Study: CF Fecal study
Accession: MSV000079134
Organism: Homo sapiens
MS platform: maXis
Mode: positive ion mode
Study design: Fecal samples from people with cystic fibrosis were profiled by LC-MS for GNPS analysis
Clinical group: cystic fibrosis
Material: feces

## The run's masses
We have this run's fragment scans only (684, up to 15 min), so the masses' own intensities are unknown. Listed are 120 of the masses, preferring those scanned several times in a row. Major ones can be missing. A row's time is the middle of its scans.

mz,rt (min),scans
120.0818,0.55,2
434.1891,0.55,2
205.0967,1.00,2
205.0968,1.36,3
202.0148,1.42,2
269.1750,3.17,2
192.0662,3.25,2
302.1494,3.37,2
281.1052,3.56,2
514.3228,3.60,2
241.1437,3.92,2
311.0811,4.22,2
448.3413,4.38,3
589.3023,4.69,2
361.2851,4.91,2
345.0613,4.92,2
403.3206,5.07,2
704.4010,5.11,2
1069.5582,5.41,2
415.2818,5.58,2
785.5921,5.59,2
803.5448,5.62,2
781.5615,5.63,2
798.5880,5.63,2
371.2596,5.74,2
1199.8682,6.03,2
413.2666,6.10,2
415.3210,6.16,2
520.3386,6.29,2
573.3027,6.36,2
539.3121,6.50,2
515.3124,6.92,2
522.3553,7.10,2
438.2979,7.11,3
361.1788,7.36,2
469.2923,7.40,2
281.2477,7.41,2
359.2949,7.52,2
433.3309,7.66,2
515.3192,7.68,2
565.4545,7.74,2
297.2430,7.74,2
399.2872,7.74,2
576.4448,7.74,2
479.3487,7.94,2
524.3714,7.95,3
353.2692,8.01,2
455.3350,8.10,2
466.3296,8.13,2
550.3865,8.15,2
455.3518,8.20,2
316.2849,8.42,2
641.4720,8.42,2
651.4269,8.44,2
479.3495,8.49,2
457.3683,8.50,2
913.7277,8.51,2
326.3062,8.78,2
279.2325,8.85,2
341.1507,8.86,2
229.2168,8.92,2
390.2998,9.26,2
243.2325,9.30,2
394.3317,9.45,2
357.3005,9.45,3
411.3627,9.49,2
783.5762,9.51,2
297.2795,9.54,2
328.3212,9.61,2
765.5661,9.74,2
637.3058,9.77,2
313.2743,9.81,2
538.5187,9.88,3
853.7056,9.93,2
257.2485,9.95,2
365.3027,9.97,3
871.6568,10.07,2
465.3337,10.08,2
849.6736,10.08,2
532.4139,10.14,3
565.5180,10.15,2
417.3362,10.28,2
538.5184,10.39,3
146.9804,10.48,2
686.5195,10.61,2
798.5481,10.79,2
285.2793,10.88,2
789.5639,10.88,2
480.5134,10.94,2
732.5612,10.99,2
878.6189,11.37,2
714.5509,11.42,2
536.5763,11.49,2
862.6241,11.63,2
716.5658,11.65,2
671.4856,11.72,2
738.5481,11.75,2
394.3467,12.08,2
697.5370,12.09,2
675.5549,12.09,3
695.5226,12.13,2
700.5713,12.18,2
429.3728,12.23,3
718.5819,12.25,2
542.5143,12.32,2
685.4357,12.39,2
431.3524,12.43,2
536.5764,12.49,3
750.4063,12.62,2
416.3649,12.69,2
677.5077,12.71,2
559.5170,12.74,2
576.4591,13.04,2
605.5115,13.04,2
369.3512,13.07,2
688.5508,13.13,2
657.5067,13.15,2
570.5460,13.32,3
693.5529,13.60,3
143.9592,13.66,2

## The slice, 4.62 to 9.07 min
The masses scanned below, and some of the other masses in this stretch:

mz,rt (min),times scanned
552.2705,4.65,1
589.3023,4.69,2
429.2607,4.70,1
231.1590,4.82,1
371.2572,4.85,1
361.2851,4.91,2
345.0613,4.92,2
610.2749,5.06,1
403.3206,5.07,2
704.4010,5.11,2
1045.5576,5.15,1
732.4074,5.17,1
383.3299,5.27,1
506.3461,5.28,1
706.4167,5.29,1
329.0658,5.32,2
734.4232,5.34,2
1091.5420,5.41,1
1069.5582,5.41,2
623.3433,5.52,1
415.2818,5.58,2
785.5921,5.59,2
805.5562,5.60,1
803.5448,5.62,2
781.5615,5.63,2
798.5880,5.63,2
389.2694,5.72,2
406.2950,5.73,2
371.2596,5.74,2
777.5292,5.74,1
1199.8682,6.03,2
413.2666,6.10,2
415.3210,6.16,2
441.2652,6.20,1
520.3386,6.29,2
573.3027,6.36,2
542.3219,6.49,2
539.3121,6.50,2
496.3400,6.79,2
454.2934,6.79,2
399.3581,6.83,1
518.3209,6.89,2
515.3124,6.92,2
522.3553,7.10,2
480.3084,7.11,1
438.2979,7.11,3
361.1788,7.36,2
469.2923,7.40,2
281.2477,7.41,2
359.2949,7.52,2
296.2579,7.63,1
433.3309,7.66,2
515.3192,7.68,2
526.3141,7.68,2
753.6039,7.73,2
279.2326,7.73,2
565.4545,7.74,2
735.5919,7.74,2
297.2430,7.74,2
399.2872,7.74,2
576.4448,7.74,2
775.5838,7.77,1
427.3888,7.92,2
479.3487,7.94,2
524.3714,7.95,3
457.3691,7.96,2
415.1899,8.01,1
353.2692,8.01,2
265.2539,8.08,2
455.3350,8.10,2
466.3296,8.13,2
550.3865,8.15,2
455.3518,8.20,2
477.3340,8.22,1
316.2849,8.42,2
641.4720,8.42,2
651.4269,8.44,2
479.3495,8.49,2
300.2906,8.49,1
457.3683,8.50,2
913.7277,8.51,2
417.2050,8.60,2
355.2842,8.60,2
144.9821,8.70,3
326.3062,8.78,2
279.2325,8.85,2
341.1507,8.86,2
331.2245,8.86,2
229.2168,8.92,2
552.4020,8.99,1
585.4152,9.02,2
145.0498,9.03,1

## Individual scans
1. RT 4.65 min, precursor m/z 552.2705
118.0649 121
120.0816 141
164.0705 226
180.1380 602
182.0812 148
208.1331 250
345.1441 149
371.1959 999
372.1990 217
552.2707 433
Low-mass fragments fit 120.0816 C8H10N+, 118.0649 C8H8N+.

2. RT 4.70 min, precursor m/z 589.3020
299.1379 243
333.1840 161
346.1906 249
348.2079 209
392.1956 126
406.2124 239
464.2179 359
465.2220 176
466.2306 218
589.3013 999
C33H41N4O6+; most likely C33H40N4O6 as [M+H]+. No structure assigned.
Peak assignments:
  299.1379 C17H19N2O3+
  333.1840 C23H25O2+
  346.1906 C22H24N3O+
  348.2079 C22H26N3O+
  392.1956 C23H26N3O3+
  406.2124 C24H28N3O3+
  464.2179 C26H30N3O5+
  589.3013 precursor

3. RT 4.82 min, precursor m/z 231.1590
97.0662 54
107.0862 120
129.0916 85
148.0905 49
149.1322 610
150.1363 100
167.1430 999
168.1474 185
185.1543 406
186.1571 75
C12H23O4+; most likely C12H22O4 as [M+H]+. No structure assigned.
Peak assignments:
  107.0862 C8H11+
  129.0916 C7H13O2+
  149.1322 C11H17+
  167.1430 C11H19O+ (loss of CH2O2 + H2O)
  185.1543 C11H21O2+ (loss of CH2O2)

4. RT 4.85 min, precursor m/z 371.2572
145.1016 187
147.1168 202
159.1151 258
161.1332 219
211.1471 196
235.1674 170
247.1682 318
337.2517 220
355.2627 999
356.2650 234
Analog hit: 6a,12a-Dihydroxylithocholic acid | CC(CCC(=O)O)C1CCC2C3CC(O)C4CC(O)CCC4(C)C3CC(O)C12C | [M+H-2H2O]+ | delta -2.0157 | -H2. Ion formula C24H35O3+. The scaffold is a hypothesis.
Peak assignments:
  145.1016 C11H13+
  147.1168 C11H15+
  161.1332 C12H17+
  211.1471 C16H19+
  247.1682 C16H23O2+

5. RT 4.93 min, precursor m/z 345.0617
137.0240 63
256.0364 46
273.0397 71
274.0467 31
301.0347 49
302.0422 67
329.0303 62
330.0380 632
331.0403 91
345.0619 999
C17H13O8+; most likely C17H12O8 as [M+H]+. No structure assigned. Class: Flavonoids.
Candidates for C17H12O8 [M+H]+, with the chance of each:
  5,3',4'-Trihydroxy-3-methoxy-6,7-methylenedioxyflavone, COc1c(-c2ccc(O)c(O)c2)oc2cc3c(c(O)c2c1=O)OCO3 (48%)
  Wharangin, COc1c(-c2ccc(O)c(O)c2)oc2c3c(cc(O)c2c1=O)OCO3 (6%)
  other (46%)
Peak assignments:
  137.0240 C7H5O3+
  273.0397 C14H9O6+ (loss of C3H4O2)
  301.0347 C15H9O7+ (loss of C2H4O)
  302.0422 C15H10O7+•
  329.0303 C16H9O8+ (loss of CH4)
  330.0380 C16H10O8+•
  345.0619 precursor

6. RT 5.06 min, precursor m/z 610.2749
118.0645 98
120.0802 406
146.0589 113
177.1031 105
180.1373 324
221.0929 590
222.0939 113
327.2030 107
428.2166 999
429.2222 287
Low-mass fragments fit 120.0802 C8H10N+, 118.0645 C8H8N+. Commonly read as 120.0802 (phenylalanine immonium), though other structures fit.

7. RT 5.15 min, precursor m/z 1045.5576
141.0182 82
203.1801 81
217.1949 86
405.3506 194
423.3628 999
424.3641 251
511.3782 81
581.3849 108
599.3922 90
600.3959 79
C52H85O21+; most likely C52H84O21 as [M+H]+. No structure assigned.
Candidates for C52H84O21 [M+H]+, with the chance of each:
  CC1OC(OC2C(OC3C(OC4CCC5(C)C(CCC6(C)C5CC=C5C7CC(C)(C)CC(OC8OCC(O)C(O)C8O)C7(C)CCC56C)C4(C)CO)OC(C(=O)O)C(O)C3O)OCC(O)C2O)C(O)C(O)C1O (18%)
  other (82%)
Peak assignments:
  141.0182 C6H5O4+
  203.1801 C15H23+
  217.1949 C16H25+
  405.3506 C30H45+
  423.3628 C30H47O+
  511.3782 C33H51O4+
  581.3849 C36H53O6+
  599.3922 C36H55O7+

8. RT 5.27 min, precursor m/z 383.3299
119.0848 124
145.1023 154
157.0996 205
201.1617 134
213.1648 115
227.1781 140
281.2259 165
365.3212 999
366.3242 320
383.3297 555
Composition C27H43O+; not identified further. Class: Steroids and steroid derivatives.
Candidates for C27H42O [M+H]+, with the chance of each:
  7-dehydrodesmosterol, CC(C)=CCCC(C)C1CCC2C3=CC=C4CC(O)CCC4(C)C3CCC21C (27%)
  CC(C)CCCC(C)C1CCC2C3=CC=C4CC(O)CCC4(C)C3=CCC21C (5%)
  CC(C)CCCC(C)C1CCC2C3C=CC4=CC(O)CCC4(C)C3C=CC12C (4%)
  CC(C)CCCC(C)C1CCC2C3C=CC4=CCCC(=O)C4(C)C3CCC12C (3%)
  other (61%)
Peak assignments:
  119.0848 C9H11+
  213.1648 C16H21+
  227.1781 C17H23+
  281.2259 C21H29+
  365.3212 C27H41+ (loss of H2O)
  383.3297 precursor

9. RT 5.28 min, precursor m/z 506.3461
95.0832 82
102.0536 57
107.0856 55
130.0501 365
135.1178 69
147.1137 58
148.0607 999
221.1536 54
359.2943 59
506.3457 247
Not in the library, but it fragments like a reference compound (CC(CCC(=O)O)C1CCC2C3CCC4CC(NC(CCC(N)=O)C(=O)O)CCC4(C)C3CCC12C) offset by +0.9840 = +O -HN. Likely C29H47NO6, observed as [M+H]+. Treat the relationship as a lead only.
Peak assignments:
  130.0501 C5H8NO3+
  135.1178 C10H15+
  148.0607 C5H10NO4+
  359.2943 C24H39O2+
  506.3457 precursor

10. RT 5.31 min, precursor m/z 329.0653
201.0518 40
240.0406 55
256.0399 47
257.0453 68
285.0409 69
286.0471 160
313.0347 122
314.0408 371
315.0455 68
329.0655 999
C17H13O7+; most likely C17H12O7 as [M+H]+. No structure assigned.
Candidates for C17H12O7 [M+H]+, with the chance of each:
  COc1c(-c2ccc(O)cc2)oc2cc3c(c(O)c2c1=O)OCO3 (in silico) (15%)
  COc1c2c(cc3oc(-c4ccc(O)cc4)c(O)c(=O)c13)OCO2 (in silico) (4%)
  other (81%)
Peak assignments:
  240.0406 C14H8O4+•
  257.0453 C14H9O5+ (loss of C3H4O2)
  285.0409 C15H9O6+ (loss of C2H4O)
  286.0471 C15H10O6+•
  313.0347 C16H9O7+ (loss of CH4)
  314.0408 C16H10O7+•
  329.0655 precursor

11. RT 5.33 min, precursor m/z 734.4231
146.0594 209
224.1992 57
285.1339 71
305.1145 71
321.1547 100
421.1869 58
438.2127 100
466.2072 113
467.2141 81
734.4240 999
Tentative formulas, best first: C38H60N3O11+, score 0.23.

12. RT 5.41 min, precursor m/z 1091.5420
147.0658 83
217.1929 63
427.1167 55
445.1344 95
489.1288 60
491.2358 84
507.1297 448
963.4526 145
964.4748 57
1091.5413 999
Likely Soyasaponin bg, CC1=C(O)C(=O)CC(OC2CC(C)(C)CC3C4=CCC5C6(C)CCC(OC7OC(C(=O)O)C(O)C(O)C7OC7OC(CO)C(O)C(O)C7OC7OC(C)C(O)C(O)C7O)C(C)(CO)C6CCC5(C)C4(C)CCC23C)O1 or a close isomer (C54H84O21, [M+Na]+).
Peak assignments:
  147.0658 C6H11O4+
  1091.5413 precursor

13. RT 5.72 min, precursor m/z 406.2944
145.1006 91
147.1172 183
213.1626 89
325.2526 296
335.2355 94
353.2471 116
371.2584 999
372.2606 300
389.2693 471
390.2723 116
C24H40NO4+; most likely C24H36O4 as [M+NH4]+. No structure assigned. Class: Steroids and steroid derivatives.
Candidates for C24H36O4 [M+NH4]+, with the chance of each:
  3,12-Diketocholanic acid, CC(CCC(=O)O)C1CCC2C3CCC4CC(=O)CCC4(C)C3CC(=O)C12C (40%)
  3,7-Diketocholanic acid, CC(CCC(=O)O)C1CCC2C3C(=O)CC4CC(=O)CCC4(C)C3CCC12C (3%)
  other (57%)
Peak assignments:
  145.1006 C11H13+
  147.1172 C11H15+
  213.1626 C16H21+
  325.2526 C23H33O+
  335.2355 C24H31O+
  353.2471 C24H33O2+ (loss of 2 H2O + NH3)
  371.2584 C24H35O3+ (loss of H2O + NH3)
  389.2693 C24H37O4+ (loss of NH3)

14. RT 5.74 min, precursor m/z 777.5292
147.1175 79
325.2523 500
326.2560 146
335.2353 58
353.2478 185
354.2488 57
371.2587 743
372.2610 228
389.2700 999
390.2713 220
Appears at about the same time as scan 13, and together they fit one molecule, C24H36O4, as [M+NH4]+ there and [2M+H]+ here. The ion is then C48H73O8+.
Peak assignments:
  147.1175 C11H15+
  325.2523 C23H33O+
  335.2353 C24H31O+
  353.2478 C24H33O2+
  371.2587 C24H35O3+
  389.2700 C24H37O4+

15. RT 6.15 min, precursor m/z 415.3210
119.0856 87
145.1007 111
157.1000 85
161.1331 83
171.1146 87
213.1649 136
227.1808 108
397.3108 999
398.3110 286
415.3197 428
[M+H-2H2O]+ of trihydroxycholestanoic acid (C27H46O5); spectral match. C1(O)CC2CC(O)CCC2(C)C2CC(O)C3(C)C(C(C)CCCC(C)C(=O)O)CCC3C12.
Peak assignments:
  119.0856 C9H11+
  145.1007 C11H13+
  161.1331 C12H17+
  213.1649 C16H21+
  227.1808 C17H23+
  397.3108 C27H41O2+ (loss of H2O)
  415.3197 precursor

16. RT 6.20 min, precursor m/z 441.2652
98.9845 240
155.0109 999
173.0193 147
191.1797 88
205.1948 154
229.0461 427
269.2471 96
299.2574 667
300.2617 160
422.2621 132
C20H42O8P+; most likely C20H41O8P as [M+H]+. No structure assigned. Class: Glycerophospholipids.
Peak assignments:
  98.9845 H4O4P+
  155.0109 C3H8O5P+
  191.1797 C14H23+
  205.1948 C15H25+
  229.0461 C6H14O7P+
  269.2471 C17H33O2+
  299.2574 C18H35O3+

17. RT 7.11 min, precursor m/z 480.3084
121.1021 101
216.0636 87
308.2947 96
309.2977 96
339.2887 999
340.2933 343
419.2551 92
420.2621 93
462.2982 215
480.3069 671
Lipid LPE 18:1 (C23H46NO7P, [M+H]+), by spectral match. Compound class: lysophosphatidylethanolamine.
Peak assignments:
  216.0636 C5H15NO6P+
  308.2947 C20H38NO+
  339.2887 C21H39O3+
  419.2551 C21H40O6P+ (loss of C2H7NO)
  462.2982 C23H45NO6P+ (loss of H2O)
  480.3069 precursor

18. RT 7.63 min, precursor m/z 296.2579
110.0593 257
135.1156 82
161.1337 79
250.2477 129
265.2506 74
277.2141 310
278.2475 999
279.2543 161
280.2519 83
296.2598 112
Best ion formula, uncertain: C18H34NO2+. This spectrum alone may not be enough to confirm it.
Peak assignments:
  110.0593 C6H8NO+
  278.2475 C18H32NO+ (loss of H2O)
  296.2598 precursor

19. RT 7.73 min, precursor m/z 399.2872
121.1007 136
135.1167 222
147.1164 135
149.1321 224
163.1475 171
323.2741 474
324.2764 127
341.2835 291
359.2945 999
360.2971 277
Lithocholic acid, C24H40O3, [M+Na]+, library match (level 2). SMILES CC(CCC(=O)O)C1CCC2C3CCC4CC(O)CCC4(C)C3CCC12C. (Steroids and steroid derivatives).
Peak assignments:
  121.1007 C9H13+
  135.1167 C10H15+
  147.1164 C11H15+
  149.1321 C11H17+
  163.1475 C12H19+
  323.2741 C24H35+
  359.2945 C24H39O2+ (loss of HNaO)

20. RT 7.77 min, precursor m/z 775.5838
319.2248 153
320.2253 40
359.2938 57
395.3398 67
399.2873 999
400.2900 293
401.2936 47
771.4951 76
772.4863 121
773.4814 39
Comes out with scan 19, and the two masses fit one molecule, C24H40O3, as [M+Na]+ there and [2M+Na]+ here. That would make the ion C48H80NaO6+.

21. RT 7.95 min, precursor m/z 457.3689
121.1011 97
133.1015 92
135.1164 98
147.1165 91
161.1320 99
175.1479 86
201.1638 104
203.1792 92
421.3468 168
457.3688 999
C30H49O3+; most likely C30H48O3 as [M+H]+. No structure assigned.
Peak assignments:
  121.1011 C9H13+
  133.1015 C10H13+
  135.1164 C10H15+
  147.1165 C11H15+
  161.1320 C12H17+
  175.1479 C13H19+
  201.1638 C15H21+
  203.1792 C15H23+
  421.3468 C30H45O+ (loss of 2 H2O)
  457.3688 precursor

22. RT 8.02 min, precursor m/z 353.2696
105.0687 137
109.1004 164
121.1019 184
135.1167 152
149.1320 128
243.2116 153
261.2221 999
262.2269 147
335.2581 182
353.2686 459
Tentatively the lipid MG 18:3 (C21H36O4, [M+H]+).
Peak assignments:
  109.1004 C8H13+
  121.1019 C9H13+
  135.1167 C10H15+
  149.1320 C11H17+
  243.2116 C18H27+
  261.2221 C18H29O+ (loss of C3H8O3)
  335.2581 C21H35O3+ (loss of H2O)
  353.2686 precursor

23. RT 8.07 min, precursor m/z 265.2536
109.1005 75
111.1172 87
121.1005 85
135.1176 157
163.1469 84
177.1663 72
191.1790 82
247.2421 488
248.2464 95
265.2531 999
C18H33O+; most likely C18H32O as [M+H]+. No structure assigned.
Peak assignments:
  109.1005 C8H13+
  111.1172 C8H15+
  121.1005 C9H13+
  135.1176 C10H15+
  191.1790 C14H23+ (loss of C4H10O)
  247.2421 C18H31+ (loss of H2O)
  265.2531 precursor

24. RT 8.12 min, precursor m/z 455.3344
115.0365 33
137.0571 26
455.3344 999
Best ion formula, uncertain: C24H48NaO6+. This scan alone may not settle the call.
Candidates for C24H48O6 [M+Na]+, with the chance of each:
  Octadecyl D-glucoside, CCCCCCCCCCCCCCCCCCOC1OC(CO)C(O)C(O)C1O (22%)
  3-(2,3-Dihydroxypropoxy)-2-hydroxypropyl stearate, CCCCCCCCCCCCCCCCCC(=O)OCC(O)COCC(O)CO (5%)
  other (73%)
Peak assignments:
  115.0365 C3H8NaO3+
  137.0571 C6H10NaO2+
  455.3344 precursor

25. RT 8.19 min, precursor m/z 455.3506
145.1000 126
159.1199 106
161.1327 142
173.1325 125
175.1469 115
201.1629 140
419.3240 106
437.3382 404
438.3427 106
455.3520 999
Composition C30H47O3+; not identified further.

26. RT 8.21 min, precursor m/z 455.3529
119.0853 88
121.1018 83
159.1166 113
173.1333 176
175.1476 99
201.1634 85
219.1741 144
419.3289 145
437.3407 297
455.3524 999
C30H47O3+; most likely C30H46O3 as [M+H]+. No structure assigned.
Peak assignments:
  119.0853 C9H11+
  121.1018 C9H13+
  159.1166 C12H15+
  173.1333 C13H17+
  175.1476 C13H19+
  201.1634 C15H21+
  219.1741 C15H23O+
  419.3289 C30H43O+ (loss of 2 H2O)
  437.3407 C30H45O2+ (loss of H2O)
  455.3524 precursor

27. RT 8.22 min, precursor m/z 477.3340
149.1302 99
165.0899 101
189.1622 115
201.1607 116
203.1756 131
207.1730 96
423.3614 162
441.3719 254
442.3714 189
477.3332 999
Appears at about the same time as scan 26, and together they fit one molecule, C30H46O3, as [M+H]+ there and [M+Na]+ here. So this ion is probably C30H46NaO3+.

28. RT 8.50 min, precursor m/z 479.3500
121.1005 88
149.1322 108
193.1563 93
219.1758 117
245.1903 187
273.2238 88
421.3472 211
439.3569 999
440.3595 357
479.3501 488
C30H48NaO3+; most likely C30H48O3 as [M+Na]+. No structure assigned. This ion alone may not settle the call.
Peak assignments:
  121.1005 C9H13+
  149.1322 C11H17+
  193.1563 C11H22NaO+
  219.1758 C15H23O+
  245.1903 C17H25O+
  421.3472 C30H45O+
  479.3501 precursor

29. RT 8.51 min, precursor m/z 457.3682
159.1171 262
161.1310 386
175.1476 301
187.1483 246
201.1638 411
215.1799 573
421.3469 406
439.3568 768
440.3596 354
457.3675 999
Comes out with scan 28, and the two masses fit one molecule, C30H48O3, as [M+Na]+ there and [M+H]+ here. The ion is then C30H49O3+.
Peak assignments:
  159.1171 C12H15+
  175.1476 C13H19+
  187.1483 C14H19+
  201.1638 C15H21+
  215.1799 C16H23+
  421.3469 C30H45O+ (loss of 2 H2O)
  439.3568 C30H47O2+ (loss of H2O)
  457.3675 precursor

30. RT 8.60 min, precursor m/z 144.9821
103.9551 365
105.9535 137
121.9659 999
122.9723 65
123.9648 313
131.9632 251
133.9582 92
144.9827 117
Reads as inorganic or metal-containing ion.

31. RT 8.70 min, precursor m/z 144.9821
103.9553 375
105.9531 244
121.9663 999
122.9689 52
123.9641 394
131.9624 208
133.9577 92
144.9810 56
Reads as inorganic or metal-containing ion.

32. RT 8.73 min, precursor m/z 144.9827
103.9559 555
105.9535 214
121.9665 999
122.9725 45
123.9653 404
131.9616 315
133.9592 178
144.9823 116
Reads as inorganic or metal-containing ion.

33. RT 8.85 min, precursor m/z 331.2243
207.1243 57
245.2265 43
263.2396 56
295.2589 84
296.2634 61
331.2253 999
Best ion formula, uncertain: C19H32NaO3+. This ion alone may not settle the call.

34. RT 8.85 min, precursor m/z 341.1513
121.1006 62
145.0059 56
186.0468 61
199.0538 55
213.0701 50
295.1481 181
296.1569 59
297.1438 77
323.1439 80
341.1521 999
Best ion formula, uncertain: C18H26ClO4+. This scan alone may not settle the call.

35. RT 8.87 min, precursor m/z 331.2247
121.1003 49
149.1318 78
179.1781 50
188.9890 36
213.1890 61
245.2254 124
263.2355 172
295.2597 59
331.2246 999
Composition C19H32NaO3+; not identified further. This ion alone may not settle the call.
Peak assignments:
  121.1003 C9H13+
  149.1318 C11H17+
  331.2246 precursor

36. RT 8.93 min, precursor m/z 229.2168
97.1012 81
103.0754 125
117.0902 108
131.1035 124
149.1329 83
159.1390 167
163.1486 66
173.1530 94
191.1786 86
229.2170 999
Composition C14H29O2+; not identified further.
Peak assignments:
  97.1012 C7H13+
  103.0754 C5H11O2+
  117.0902 C6H13O2+
  149.1329 C11H17+
  163.1486 C12H19+
  173.1530 C10H21O2+ (loss of C4H8)
  229.2170 precursor

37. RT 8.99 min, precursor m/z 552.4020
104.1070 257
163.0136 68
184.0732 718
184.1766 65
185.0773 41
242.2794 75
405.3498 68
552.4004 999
Level 3: LPC 20:0 | C28H58NO7P | [M+H]+.
Peak assignments:
  104.1070 C5H14NO+
  184.0732 C5H15NO4P+
  405.3498 C23H50O3P+
  552.4004 precursor

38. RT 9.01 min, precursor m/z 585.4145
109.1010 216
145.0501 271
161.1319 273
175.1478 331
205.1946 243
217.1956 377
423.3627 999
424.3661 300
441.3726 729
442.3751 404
Best ion formula, uncertain: C36H57O6+.
Peak assignments:
  109.1010 C8H13+
  145.0501 C6H9O4+
  161.1319 C12H17+
  175.1478 C13H19+
  205.1946 C15H25+
  217.1956 C16H25+
  423.3627 C30H47O+
  441.3726 C30H49O2+

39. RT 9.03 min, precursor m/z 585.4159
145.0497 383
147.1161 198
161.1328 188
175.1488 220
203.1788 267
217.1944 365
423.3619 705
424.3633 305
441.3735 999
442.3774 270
Best ion formula, uncertain: C36H57O6+.
Peak assignments:
  145.0497 C6H9O4+
  147.1161 C11H15+
  161.1328 C12H17+
  175.1488 C13H19+
  203.1788 C15H23+
  217.1944 C16H25+
  423.3619 C30H47O+
  441.3735 C30H49O2+

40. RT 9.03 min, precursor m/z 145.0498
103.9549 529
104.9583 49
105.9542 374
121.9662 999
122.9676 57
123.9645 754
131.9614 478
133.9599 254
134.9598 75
Best ion formula, uncertain: C6H9O4+. Some main peaks are unassigned, so the spectrum may be mixed.

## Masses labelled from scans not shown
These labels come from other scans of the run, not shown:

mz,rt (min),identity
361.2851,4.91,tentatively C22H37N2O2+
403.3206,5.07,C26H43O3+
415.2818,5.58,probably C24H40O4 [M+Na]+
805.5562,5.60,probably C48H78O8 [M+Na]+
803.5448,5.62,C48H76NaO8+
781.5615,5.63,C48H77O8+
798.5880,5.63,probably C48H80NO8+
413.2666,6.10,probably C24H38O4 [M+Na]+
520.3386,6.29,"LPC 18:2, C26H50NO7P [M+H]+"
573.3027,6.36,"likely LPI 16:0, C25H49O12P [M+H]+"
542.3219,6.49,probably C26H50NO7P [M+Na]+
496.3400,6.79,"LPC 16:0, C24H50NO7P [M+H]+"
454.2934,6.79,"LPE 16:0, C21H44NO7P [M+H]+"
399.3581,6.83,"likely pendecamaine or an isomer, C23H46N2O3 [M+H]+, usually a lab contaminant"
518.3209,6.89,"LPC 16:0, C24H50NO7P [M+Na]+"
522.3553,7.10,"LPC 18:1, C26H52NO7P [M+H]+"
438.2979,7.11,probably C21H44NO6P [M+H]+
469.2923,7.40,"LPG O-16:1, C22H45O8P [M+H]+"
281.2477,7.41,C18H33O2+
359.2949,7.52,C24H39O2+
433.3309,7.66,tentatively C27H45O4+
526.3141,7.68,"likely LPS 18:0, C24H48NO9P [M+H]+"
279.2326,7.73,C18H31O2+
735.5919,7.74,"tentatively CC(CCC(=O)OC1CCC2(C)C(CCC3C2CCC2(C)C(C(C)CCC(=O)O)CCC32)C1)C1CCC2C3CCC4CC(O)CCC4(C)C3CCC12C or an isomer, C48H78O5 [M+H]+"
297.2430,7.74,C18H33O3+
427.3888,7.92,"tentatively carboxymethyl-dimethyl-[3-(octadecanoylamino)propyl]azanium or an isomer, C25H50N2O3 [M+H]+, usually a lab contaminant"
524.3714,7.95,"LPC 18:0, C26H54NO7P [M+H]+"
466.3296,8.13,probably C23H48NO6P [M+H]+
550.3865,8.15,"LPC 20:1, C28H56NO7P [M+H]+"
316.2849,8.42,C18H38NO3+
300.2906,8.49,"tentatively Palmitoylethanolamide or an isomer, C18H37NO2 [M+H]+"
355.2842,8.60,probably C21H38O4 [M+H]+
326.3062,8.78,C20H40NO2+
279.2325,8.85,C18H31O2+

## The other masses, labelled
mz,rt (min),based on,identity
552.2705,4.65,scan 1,unassigned
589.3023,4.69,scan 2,probably C33H40N4O6 [M+H]+
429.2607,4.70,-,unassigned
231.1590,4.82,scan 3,probably C12H22O4 [M+H]+
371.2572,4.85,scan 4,C24H35O3+
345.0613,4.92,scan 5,probably C17H12O8 [M+H]+
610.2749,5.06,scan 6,unassigned
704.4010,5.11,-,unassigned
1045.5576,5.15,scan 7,probably C52H84O21 [M+H]+
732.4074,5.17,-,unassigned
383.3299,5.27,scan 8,C27H43O+
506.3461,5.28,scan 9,probably C29H47NO6 [M+H]+
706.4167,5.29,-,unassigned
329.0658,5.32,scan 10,probably C17H12O7 [M+H]+
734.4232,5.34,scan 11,unassigned
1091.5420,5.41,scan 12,"likely Soyasaponin bg or an isomer, C54H84O21 [M+Na]+"
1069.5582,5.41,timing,probably [M+H]+ of the molecule that gives 1091.5420 (likely Soyasaponin bg or an isomer)
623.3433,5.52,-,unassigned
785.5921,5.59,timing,probably [2M+H]+ of the molecule that gives 415.2818 (C24H40O4)
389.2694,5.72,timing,probably [M+H]+ of the molecule that gives 406.2950 (C24H36O4)
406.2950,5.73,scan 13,probably C24H36O4 [M+NH4]+
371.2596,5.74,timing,probably [M+H-H2O]+ of the molecule that gives 406.2950 (C24H36O4)
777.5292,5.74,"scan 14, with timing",probably [2M+H]+ of the molecule that gives 406.2950 (C24H36O4)
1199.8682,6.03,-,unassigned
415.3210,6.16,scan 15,"putatively trihydroxycholestanoic acid, C27H46O5 [M+H-2H2O]+"
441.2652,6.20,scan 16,probably C20H41O8P [M+H]+
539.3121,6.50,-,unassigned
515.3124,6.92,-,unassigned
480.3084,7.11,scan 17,"putatively LPE 18:1, C23H46NO7P [M+H]+"
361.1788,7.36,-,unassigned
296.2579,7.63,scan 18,tentatively C18H34NO2+
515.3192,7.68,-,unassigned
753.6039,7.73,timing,probably [2M+H]+ of the molecule that gives 399.2872 (putatively Lithocholic acid)
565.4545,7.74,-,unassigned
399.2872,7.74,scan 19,"putatively Lithocholic acid, C24H40O3 [M+Na]+"
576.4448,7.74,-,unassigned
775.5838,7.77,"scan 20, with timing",probably [2M+Na]+ of the molecule that gives 399.2872 (putatively Lithocholic acid)
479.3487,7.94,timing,probably [M+Na]+ of the molecule that gives 457.3691 (C30H48O3)
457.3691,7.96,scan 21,probably C30H48O3 [M+H]+
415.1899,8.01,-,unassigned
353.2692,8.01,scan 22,"tentatively MG 18:3, C21H36O4 [M+H]+"
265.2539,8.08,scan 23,probably C18H32O [M+H]+
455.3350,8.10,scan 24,tentatively C24H48NaO6+
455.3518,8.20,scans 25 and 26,probably C30H46O3 [M+H]+
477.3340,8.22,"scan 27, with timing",probably [M+Na]+ of the molecule that gives 455.3518 (C30H46O3)
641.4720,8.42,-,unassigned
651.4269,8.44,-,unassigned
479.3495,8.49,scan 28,probably C30H48O3 [M+Na]+
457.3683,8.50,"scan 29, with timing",probably [M+H]+ of the molecule that gives 479.3495 (C30H48O3)
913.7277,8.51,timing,probably [2M+H]+ of the molecule that gives 479.3495 (C30H48O3)
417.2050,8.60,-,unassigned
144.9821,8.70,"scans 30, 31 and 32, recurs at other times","probably an inorganic or metal-containing ion (perhaps background, or a peak's tail)"
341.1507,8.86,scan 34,tentatively C18H26ClO4+
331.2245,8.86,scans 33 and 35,tentatively C19H32NaO3+
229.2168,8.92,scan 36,C14H29O2+
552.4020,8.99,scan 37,"LPC 20:0, C28H58NO7P [M+H]+"
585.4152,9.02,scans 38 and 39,tentatively C36H57O6+
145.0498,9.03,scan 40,tentatively C6H9O4+ (the spectrum may be mixed)

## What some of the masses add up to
- At 5.41 min, 2 masses probably come from one molecule, likely Soyasaponin bg or an isomer (C54H84O21): 1091.5420 [M+Na]+ and 1069.5582 [M+H]+.
- At 5.58 min, 2 masses probably come from one molecule, C24H40O4: 415.2818 [M+Na]+ and 785.5921 [2M+H]+.
- At 5.73 min, 4 masses probably come from one molecule, C24H36O4: 406.2950 [M+NH4]+, 389.2694 [M+H]+, 371.2596 [M+H-H2O]+ and 777.5292 [2M+H]+.
- At 7.74 min, 3 masses probably come from one molecule, putatively Lithocholic acid (C24H40O3): 399.2872 [M+Na]+, 753.6039 [2M+H]+ and 775.5838 [2M+Na]+.
- At 7.96 min, 2 masses probably come from one molecule, C30H48O3: 457.3691 [M+H]+ and 479.3487 [M+Na]+.
- At 8.20 min, 2 masses probably come from one molecule, C30H46O3: 455.3518 [M+H]+ and 477.3340 [M+Na]+.
- At 8.49 min, 3 masses probably come from one molecule, C30H48O3: 479.3495 [M+Na]+, 457.3683 [M+H]+ and 913.7277 [2M+H]+.